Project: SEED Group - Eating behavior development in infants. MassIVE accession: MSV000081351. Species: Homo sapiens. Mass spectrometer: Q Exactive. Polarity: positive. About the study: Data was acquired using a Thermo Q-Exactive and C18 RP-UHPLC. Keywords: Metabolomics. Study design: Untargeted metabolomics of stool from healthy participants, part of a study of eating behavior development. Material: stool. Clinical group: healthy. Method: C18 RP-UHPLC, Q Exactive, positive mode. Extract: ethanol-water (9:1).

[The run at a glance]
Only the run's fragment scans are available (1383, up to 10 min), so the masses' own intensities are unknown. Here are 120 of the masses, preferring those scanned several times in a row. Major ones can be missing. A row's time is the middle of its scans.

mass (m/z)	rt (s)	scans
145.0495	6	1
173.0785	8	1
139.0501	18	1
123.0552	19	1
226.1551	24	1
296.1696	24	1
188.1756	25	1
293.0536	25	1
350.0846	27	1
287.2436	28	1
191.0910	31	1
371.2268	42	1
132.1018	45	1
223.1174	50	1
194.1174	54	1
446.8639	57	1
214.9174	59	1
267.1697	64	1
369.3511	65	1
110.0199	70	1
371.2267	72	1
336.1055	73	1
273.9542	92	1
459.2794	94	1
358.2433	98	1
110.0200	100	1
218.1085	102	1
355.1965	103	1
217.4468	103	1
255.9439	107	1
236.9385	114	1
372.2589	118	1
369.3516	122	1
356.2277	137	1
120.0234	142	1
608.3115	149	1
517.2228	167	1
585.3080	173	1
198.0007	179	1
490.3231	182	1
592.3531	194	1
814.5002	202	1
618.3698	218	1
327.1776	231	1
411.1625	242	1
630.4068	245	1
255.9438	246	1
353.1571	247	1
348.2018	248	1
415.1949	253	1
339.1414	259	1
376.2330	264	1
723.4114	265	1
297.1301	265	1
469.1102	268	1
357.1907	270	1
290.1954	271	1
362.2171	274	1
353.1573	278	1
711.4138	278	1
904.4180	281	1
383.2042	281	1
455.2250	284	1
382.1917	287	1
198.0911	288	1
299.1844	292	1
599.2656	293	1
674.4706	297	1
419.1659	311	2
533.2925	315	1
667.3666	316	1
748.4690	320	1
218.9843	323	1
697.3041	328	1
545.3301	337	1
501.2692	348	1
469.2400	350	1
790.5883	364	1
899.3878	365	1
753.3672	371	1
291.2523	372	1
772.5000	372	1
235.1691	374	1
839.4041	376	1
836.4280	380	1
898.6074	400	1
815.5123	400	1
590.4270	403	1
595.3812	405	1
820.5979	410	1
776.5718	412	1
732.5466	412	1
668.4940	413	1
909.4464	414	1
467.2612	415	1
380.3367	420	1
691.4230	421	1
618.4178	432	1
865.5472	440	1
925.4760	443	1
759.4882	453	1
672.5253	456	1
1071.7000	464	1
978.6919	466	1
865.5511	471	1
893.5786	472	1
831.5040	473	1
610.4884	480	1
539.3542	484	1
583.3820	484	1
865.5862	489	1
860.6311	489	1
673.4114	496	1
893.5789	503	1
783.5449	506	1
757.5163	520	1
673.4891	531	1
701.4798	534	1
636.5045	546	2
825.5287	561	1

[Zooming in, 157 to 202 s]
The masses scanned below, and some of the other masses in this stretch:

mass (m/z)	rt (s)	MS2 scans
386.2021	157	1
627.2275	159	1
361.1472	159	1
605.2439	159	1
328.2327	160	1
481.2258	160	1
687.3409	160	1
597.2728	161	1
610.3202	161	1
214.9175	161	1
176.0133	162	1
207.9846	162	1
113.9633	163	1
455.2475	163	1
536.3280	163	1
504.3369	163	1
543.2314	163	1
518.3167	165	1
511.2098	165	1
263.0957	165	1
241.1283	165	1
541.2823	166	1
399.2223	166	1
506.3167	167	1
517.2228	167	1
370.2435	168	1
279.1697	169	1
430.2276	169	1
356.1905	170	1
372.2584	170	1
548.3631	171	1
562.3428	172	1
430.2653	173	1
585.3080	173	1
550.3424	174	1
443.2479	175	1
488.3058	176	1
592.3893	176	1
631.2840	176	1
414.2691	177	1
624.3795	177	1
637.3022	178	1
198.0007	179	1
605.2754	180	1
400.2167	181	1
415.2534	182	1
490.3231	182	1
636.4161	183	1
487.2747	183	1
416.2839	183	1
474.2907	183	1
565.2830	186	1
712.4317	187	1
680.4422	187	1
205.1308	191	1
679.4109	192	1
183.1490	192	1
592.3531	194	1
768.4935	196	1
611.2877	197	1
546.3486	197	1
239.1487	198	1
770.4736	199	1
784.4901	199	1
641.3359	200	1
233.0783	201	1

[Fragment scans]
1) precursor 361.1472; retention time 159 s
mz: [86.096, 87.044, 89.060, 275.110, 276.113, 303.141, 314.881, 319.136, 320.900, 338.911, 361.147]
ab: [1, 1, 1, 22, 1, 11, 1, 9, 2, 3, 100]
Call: [M+Na]+ of C14H26O9; best candidate, uncertain: CC(=O)OCCOCCOCCOCCOCCOCC(=O)O. Confidence 0.52.
Ranked candidates for C14H26O9 [M+Na]+:
- CC(=O)OCCOCCOCCOCCOCCOCC(=O)O (0.52)
- not listed (0.48)
Fragment ions:
- 361.147: C14H26NaO9+ precursor
- 319.136: C12H24NaO8+ loss of C2H2O
- 303.141: C12H24NaO7+ loss of C2H2O2
- 275.110: C10H20NaO7+ loss of C4H6O2
- 89.060: C4H9O2+
- 87.044: C4H7O2+

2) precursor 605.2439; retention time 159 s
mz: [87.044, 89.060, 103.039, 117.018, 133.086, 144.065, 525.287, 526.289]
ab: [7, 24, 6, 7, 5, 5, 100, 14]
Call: Tentative composition C22H46NaO15S+. This ion alone may not settle the call. Confidence 0.65.
Fragment ions:
- 525.287: C22H46NaO12+ loss of SO3
- 117.018: C4H5O4+
- 103.039: C4H7O3+
- 89.060: C4H9O2+
- 87.044: C4H7O2+

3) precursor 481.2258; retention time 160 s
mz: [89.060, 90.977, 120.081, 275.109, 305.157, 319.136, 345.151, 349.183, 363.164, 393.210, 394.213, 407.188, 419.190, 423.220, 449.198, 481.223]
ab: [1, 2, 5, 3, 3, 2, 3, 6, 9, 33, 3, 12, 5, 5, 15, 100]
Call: Mass differences fit C5H8O4 to 349.183. Small ions: 120.081 C8H10N+.

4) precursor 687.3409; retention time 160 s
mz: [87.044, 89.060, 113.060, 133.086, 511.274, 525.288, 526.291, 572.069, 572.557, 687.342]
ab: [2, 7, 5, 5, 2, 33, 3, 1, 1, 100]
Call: Ion C28H56NaO17+, likely [M+Na]+ of C28H56O17; structure open. Confidence 0.74.
Ranked candidates for C28H56O17 [M+Na]+:
- OCCOCCOCCOCCOCCOCCOCCOCCOCCOCCOCCOC1OC(CO)C(O)C(O)C1O (in silico) (0.18)
- not listed (0.82)
Fragment ions:
- 687.342: C28H56NaO17+ precursor
- 525.288: C22H46NaO12+
- 511.274: C23H43O12+
- 113.060: C6H9O2+
- 89.060: C4H9O2+
- 87.044: C4H7O2+

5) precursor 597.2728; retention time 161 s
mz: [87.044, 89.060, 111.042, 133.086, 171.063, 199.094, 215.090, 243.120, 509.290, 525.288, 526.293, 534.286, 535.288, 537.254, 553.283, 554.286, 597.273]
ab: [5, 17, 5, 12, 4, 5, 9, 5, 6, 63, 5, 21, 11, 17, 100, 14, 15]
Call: Ion C24H46NaO15+, likely [M+Na]+ of C24H46O15; structure open. This ion alone may not settle the call. Confidence 0.80.
Fragment ions:
- 597.273: C24H46NaO15+ precursor
- 553.283: C23H46NaO13+ loss of CO2
- 537.254: C24H41O13+
- 525.288: C22H46NaO12+ loss of C2O3
- 243.120: C10H20NaO5+
- 199.094: C8H16NaO4+
- 171.063: C6H12NaO4+
- 111.042: C4H8NaO2+
- 89.060: C4H9O2+
- 87.044: C4H7O2+

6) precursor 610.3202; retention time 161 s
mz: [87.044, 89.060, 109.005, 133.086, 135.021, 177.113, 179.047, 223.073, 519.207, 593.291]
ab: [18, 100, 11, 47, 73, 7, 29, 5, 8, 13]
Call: Small ions: 89.060 C4H9O2+, 87.044 C4H7O2+.

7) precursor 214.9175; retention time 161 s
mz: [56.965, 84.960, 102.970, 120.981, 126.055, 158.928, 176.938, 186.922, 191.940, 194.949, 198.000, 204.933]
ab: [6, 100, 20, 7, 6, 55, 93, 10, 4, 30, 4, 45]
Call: Reads as inorganic or metal-containing ion. Confidence 0.80.

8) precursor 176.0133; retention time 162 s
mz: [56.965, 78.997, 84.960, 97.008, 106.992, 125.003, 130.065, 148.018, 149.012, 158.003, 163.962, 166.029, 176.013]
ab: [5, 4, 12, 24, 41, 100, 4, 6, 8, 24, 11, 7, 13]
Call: Reads as calcium adduct ion (CaC6H6N3O+). Confidence 0.83.

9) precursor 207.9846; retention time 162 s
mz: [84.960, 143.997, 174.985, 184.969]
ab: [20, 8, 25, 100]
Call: Reads as inorganic or metal-containing ion. Confidence 0.80.

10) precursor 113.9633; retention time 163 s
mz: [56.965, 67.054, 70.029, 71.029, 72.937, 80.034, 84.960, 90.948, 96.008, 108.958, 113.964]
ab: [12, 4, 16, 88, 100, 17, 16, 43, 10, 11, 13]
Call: Reads as iron adduct ion (FeC2H4NO+). This scan alone may not settle the call. Confidence 0.92.

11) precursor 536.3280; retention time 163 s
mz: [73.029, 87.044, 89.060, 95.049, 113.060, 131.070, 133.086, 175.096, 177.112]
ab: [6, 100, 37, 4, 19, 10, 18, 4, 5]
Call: Ion C22H50NO13+, likely [M+NH4]+ of C22H46O13; structure open. Confidence 0.84. Likely class: Organooxygen compounds.
Fragment ions:
- 177.112: C8H17O4+
- 175.096: C8H15O4+
- 131.070: C6H11O3+
- 113.060: C6H9O2+
- 95.049: C6H7O+
- 89.060: C4H9O2+
- 87.044: C4H7O2+
- 73.029: C3H5O2+

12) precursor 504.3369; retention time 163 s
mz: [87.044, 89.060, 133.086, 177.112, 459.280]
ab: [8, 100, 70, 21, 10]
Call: [M+NH4]+ of C22H46O11; best candidate, uncertain: CCOCCOCCOCCOCCOCCOCCOCCOCCOCCOCCO. Confidence 0.64. Likely class: Organooxygen compounds.
Ranked candidates for C22H46O11 [M+NH4]+:
- CCOCCOCCOCCOCCOCCOCCOCCOCCOCCOCCO (0.64)
- OCCOCCOCCOCCOCCCCOCCOCCOCCOCCOCCO (0.03)
- not listed (0.33)
Fragment ions:
- 459.280: C20H43O11+ loss of C2H7N
- 177.112: C8H17O4+
- 89.060: C4H9O2+
- 87.044: C4H7O2+

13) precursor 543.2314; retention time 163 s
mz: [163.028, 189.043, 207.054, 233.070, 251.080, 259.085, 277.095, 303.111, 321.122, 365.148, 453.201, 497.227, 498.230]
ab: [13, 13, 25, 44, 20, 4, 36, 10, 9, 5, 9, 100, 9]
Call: Tentative composition C26H36N2NaO9+. This ion alone may not settle the call. Confidence 0.73.
Fragment ions:
- 497.227: C25H34N2NaO7+ loss of CH2O2
- 365.148: C19H22N2NaO4+
- 321.122: C17H18N2NaO3+
- 303.111: C17H16N2NaO2+
- 277.095: C15H14N2NaO2+
- 259.085: C15H12N2NaO+
- 251.080: C13H12N2NaO2+
- 189.043: C11H6N2Na+

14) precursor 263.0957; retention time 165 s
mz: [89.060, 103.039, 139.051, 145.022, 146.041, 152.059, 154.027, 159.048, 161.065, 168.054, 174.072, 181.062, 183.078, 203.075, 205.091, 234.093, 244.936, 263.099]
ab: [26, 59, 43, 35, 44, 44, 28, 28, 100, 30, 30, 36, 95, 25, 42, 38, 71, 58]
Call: Mass differences fit C2H4O2 to 203.075. Small ions: 103.039 C4H7O3+, 89.060 C4H9O2+.

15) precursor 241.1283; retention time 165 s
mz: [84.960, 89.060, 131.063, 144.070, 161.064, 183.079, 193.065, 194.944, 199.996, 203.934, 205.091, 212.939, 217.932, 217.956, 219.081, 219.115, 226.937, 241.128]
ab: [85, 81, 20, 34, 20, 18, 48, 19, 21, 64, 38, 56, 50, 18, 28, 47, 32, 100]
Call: Small ions: 89.060 C4H9O2+.

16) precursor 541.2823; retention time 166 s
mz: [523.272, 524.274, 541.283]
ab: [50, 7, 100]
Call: Elutes with scan 11, and together they fit one molecule, C22H46O13, as [M+NH4]+ there and [M+Na]+ here. So this ion is probably C22H46NaO13+.
Ranked candidates for C22H46O13 [M+Na]+:
- OCCOCCOCCOCCOCCOCCOCCOCCOCCOCCOCC(O)O (in silico) (0.07)
- OCCOCCOCCOCCOCCOCCOCCOCCOCCOCCOCCOO (in silico) (0.05)
- not listed (0.88)
Fragment ions:
- 541.283: C22H46NaO13+ precursor
- 523.272: C22H44NaO12+ loss of H2O

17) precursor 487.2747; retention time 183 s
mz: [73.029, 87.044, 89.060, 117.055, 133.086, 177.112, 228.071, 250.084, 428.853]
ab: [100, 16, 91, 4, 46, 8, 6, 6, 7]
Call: Ion C21H43O12+, likely [M+H]+ of C21H42O12; structure open. Confidence 0.82.
Ranked candidates for C21H42O12 [M+H]+:
- O=C(O)CCOCCOCCOCCOCCOCCOCCOCCOCCOCCO (0.20)
- COC(=O)COCCOCCOCCOCCOCCOCCOCCOCCOCCO (0.14)
- not listed (0.66)
Fragment ions:
- 177.112: C8H17O4+
- 117.055: C5H9O3+
- 89.060: C4H9O2+
- 87.044: C4H7O2+
- 73.029: C3H5O2+

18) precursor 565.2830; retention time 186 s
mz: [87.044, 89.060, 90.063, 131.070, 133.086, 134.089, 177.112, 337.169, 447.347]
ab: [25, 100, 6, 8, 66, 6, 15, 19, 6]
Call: Ion C24H46NaO13+, likely [M+Na]+ of C24H46O13; structure open. This ion alone may not settle the call. Confidence 0.78.
Fragment ions:
- 177.112: C8H17O4+
- 131.070: C6H11O3+
- 89.060: C4H9O2+
- 87.044: C4H7O2+

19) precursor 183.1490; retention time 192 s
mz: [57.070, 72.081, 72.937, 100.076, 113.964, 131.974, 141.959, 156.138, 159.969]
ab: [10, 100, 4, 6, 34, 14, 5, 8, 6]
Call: Ion C10H19N2O+, likely [M+H]+ of C10H18N2O; structure open. Confidence 0.97.
Fragment ions:
- 156.138: C9H18NO+ loss of HCN
- 100.076: C5H10NO+ loss of C5H9N
- 72.081: C4H10N+
- 57.070: C4H9+

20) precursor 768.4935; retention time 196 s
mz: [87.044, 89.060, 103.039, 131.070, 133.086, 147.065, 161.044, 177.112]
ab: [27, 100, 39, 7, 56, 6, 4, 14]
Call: Ion C34H74NO17+, likely [M+NH4]+ of C34H70O17; structure open. Confidence 0.83. Likely class: Organooxygen compounds. This scan alone may not settle the call.
Fragment ions:
- 177.112: C8H17O4+
- 161.044: C6H9O5+
- 147.065: C6H11O4+
- 131.070: C6H11O3+
- 103.039: C4H7O3+
- 89.060: C4H9O2+
- 87.044: C4H7O2+

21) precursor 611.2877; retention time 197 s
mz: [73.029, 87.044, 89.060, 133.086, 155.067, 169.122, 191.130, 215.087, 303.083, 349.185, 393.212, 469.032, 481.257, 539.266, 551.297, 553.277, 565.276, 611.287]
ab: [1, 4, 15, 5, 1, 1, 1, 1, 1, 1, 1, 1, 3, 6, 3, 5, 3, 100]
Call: Small ions: 89.060 C4H9O2+, 87.044 C4H7O2+, 73.029 C3H5O2+.

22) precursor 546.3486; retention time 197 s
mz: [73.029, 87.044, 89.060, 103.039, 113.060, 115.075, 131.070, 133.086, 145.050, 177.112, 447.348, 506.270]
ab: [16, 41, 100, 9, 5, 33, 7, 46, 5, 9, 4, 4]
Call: [M+NH4]+ of C24H48O12; best candidate, uncertain: C=COCCOCCOCCOCCOCCOCCOCCOCCOCCOCCOCCO. Confidence 0.53.
Ranked candidates for C24H48O12 [M+NH4]+:
- C=COCCOCCOCCOCCOCCOCCOCCOCCOCCOCCOCCO (0.53)
- not listed (0.47)
Fragment ions:
- 177.112: C8H17O4+
- 145.050: C6H9O4+
- 131.070: C6H11O3+
- 115.075: C6H11O2+
- 113.060: C6H9O2+
- 103.039: C4H7O3+
- 89.060: C4H9O2+
- 87.044: C4H7O2+
- 73.029: C3H5O2+

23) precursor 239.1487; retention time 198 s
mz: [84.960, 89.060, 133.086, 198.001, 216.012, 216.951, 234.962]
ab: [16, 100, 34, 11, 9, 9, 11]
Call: [M+H]+ of C10H22O6, probably pentaethylene glycol, OCCOCCOCCOCCOCCO. Confidence 0.87. Likely class: Organooxygen compounds.
Ranked candidates for C10H22O6 [M+H]+:
- pentaethylene glycol, OCCOCCOCCOCCOCCO (0.87)
- not listed (0.13)
Fragment ions:
- 89.060: C4H9O2+ (piece *CCOCCO)

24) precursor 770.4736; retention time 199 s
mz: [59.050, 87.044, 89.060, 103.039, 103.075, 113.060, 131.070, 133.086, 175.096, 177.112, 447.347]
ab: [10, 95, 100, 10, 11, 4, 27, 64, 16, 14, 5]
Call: Tentative composition C33H72NO18+. Confidence 0.62.
Fragment ions:
- 177.112: C8H17O4+
- 175.096: C8H15O4+
- 131.070: C6H11O3+
- 113.060: C6H9O2+
- 103.075: C5H11O2+
- 103.039: C4H7O3+
- 89.060: C4H9O2+
- 87.044: C4H7O2+
- 59.050: C3H7O+

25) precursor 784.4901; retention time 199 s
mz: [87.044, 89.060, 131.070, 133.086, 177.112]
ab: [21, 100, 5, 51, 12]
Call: [M+NH4]+ of C34H70O18, probably HO-PEG17-OH, OCCOCCOCCOCCOCCOCCOCCOCCOCCOCCOCCOCCOCCOCCOCCOCCOCCO. Confidence 0.87. Likely class: Organooxygen compounds.
Ranked candidates for C34H70O18 [M+NH4]+:
- HO-PEG17-OH, OCCOCCOCCOCCOCCOCCOCCOCCOCCOCCOCCOCCOCCOCCOCCOCCOCCO (0.87)
- not listed (0.13)
Fragment ions:
- 177.112: C8H17O4+ (piece *CCOCCOCCOCCO)
- 131.070: C6H11O3+
- 89.060: C4H9O2+ (piece *CCOCCO)
- 87.044: C4H7O2+

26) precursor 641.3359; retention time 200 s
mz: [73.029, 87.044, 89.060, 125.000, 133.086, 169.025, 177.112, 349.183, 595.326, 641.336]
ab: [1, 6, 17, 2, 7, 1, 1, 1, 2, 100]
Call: Tentative composition C27H54NaO15+. This ion alone may not settle the call. Confidence 0.61.
Fragment ions:
- 641.336: C27H54NaO15+ precursor
- 349.183: C14H30NaO8+
- 177.112: C8H17O4+
- 89.060: C4H9O2+
- 87.044: C4H7O2+
- 73.029: C3H5O2+

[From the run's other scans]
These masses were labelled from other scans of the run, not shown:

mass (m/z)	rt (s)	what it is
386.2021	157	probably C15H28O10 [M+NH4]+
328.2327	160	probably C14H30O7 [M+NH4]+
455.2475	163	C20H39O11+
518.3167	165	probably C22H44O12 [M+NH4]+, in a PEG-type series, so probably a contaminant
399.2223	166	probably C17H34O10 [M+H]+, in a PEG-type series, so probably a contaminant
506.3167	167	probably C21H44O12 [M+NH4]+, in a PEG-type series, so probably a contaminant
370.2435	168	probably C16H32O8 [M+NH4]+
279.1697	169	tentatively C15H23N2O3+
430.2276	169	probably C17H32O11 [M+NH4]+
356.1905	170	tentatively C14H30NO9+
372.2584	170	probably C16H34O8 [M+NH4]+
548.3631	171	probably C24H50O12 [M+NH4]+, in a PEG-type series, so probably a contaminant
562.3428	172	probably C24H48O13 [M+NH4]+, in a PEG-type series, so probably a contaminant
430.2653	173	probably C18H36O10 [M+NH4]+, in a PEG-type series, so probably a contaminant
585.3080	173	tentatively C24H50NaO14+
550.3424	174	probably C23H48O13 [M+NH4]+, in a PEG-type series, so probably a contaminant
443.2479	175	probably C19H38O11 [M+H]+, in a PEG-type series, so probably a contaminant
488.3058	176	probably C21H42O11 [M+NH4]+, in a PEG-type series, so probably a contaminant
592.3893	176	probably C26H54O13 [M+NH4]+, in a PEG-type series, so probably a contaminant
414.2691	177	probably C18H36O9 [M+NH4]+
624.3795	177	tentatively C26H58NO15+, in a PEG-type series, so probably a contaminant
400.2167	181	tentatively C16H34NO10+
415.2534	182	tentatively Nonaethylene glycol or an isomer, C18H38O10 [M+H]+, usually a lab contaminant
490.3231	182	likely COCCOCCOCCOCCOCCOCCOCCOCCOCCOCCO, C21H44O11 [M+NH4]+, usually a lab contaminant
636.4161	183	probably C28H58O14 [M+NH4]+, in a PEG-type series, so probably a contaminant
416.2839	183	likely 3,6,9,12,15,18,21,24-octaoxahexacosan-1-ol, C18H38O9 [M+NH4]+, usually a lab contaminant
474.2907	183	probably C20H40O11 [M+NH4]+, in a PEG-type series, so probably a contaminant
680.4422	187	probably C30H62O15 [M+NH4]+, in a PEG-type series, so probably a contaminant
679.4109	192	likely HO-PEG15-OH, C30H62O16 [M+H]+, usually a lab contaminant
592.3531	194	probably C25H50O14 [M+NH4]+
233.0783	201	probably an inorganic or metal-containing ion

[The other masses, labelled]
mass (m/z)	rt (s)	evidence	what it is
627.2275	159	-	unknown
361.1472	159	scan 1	tentatively CC(=O)OCCOCCOCCOCCOCCOCC(=O)O, C14H26O9 [M+Na]+, usually a lab contaminant
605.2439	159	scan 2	tentatively C22H46NaO15S+
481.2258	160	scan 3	unknown
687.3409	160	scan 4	probably C28H56O17 [M+Na]+
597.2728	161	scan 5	probably C24H46O15 [M+Na]+
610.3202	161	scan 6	unknown
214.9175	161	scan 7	probably an inorganic or metal-containing ion
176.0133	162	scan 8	probably a calcium adduct ion
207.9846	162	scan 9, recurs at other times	probably an inorganic or metal-containing ion (perhaps background, or a peak's tail)
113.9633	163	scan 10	probably an iron adduct ion
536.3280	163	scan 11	probably C22H46O13 [M+NH4]+, in a PEG-type series, so probably a contaminant
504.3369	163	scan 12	tentatively CCOCCOCCOCCOCCOCCOCCOCCOCCOCCOCCO, C22H46O11 [M+NH4]+, usually a lab contaminant
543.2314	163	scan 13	tentatively C26H36N2NaO9+
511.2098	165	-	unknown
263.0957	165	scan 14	unknown
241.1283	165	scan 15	unknown
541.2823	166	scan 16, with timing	probably [M+Na]+ of the molecule that gives 536.3280 (C22H46O13), in a PEG-type series, so probably a contaminant
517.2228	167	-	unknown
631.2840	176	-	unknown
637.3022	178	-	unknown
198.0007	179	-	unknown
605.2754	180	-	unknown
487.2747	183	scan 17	probably C21H42O12 [M+H]+, in a PEG-type series, so probably a contaminant
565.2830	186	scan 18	probably C24H46O13 [M+Na]+
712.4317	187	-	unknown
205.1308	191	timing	probably [M+Na]+ of the molecule that gives 183.1490 (C10H18N2O)
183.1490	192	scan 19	probably C10H18N2O [M+H]+
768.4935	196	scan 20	probably C34H70O17 [M+NH4]+, in a PEG-type series, so probably a contaminant
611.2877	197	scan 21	unknown
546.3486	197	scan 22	tentatively C=COCCOCCOCCOCCOCCOCCOCCOCCOCCOCCOCCO, C24H48O12 [M+NH4]+, usually a lab contaminant
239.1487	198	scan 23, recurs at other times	likely pentaethylene glycol, C10H22O6 [M+H]+, usually a lab contaminant (perhaps background, or a peak's tail)
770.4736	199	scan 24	tentatively C33H72NO18+
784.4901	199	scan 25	likely HO-PEG17-OH, C34H70O18 [M+NH4]+, usually a lab contaminant
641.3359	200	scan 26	tentatively C27H54NaO15+

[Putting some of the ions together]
- At 163 s, 2 masses probably come from one molecule, C22H46O13, in a PEG-type series, so probably a contaminant: 536.3280 [M+NH4]+ and 541.2823 [M+Na]+.
- At 192 s, 2 masses probably come from one molecule, C10H18N2O: 183.1490 [M+H]+ and 205.1308 [M+Na]+.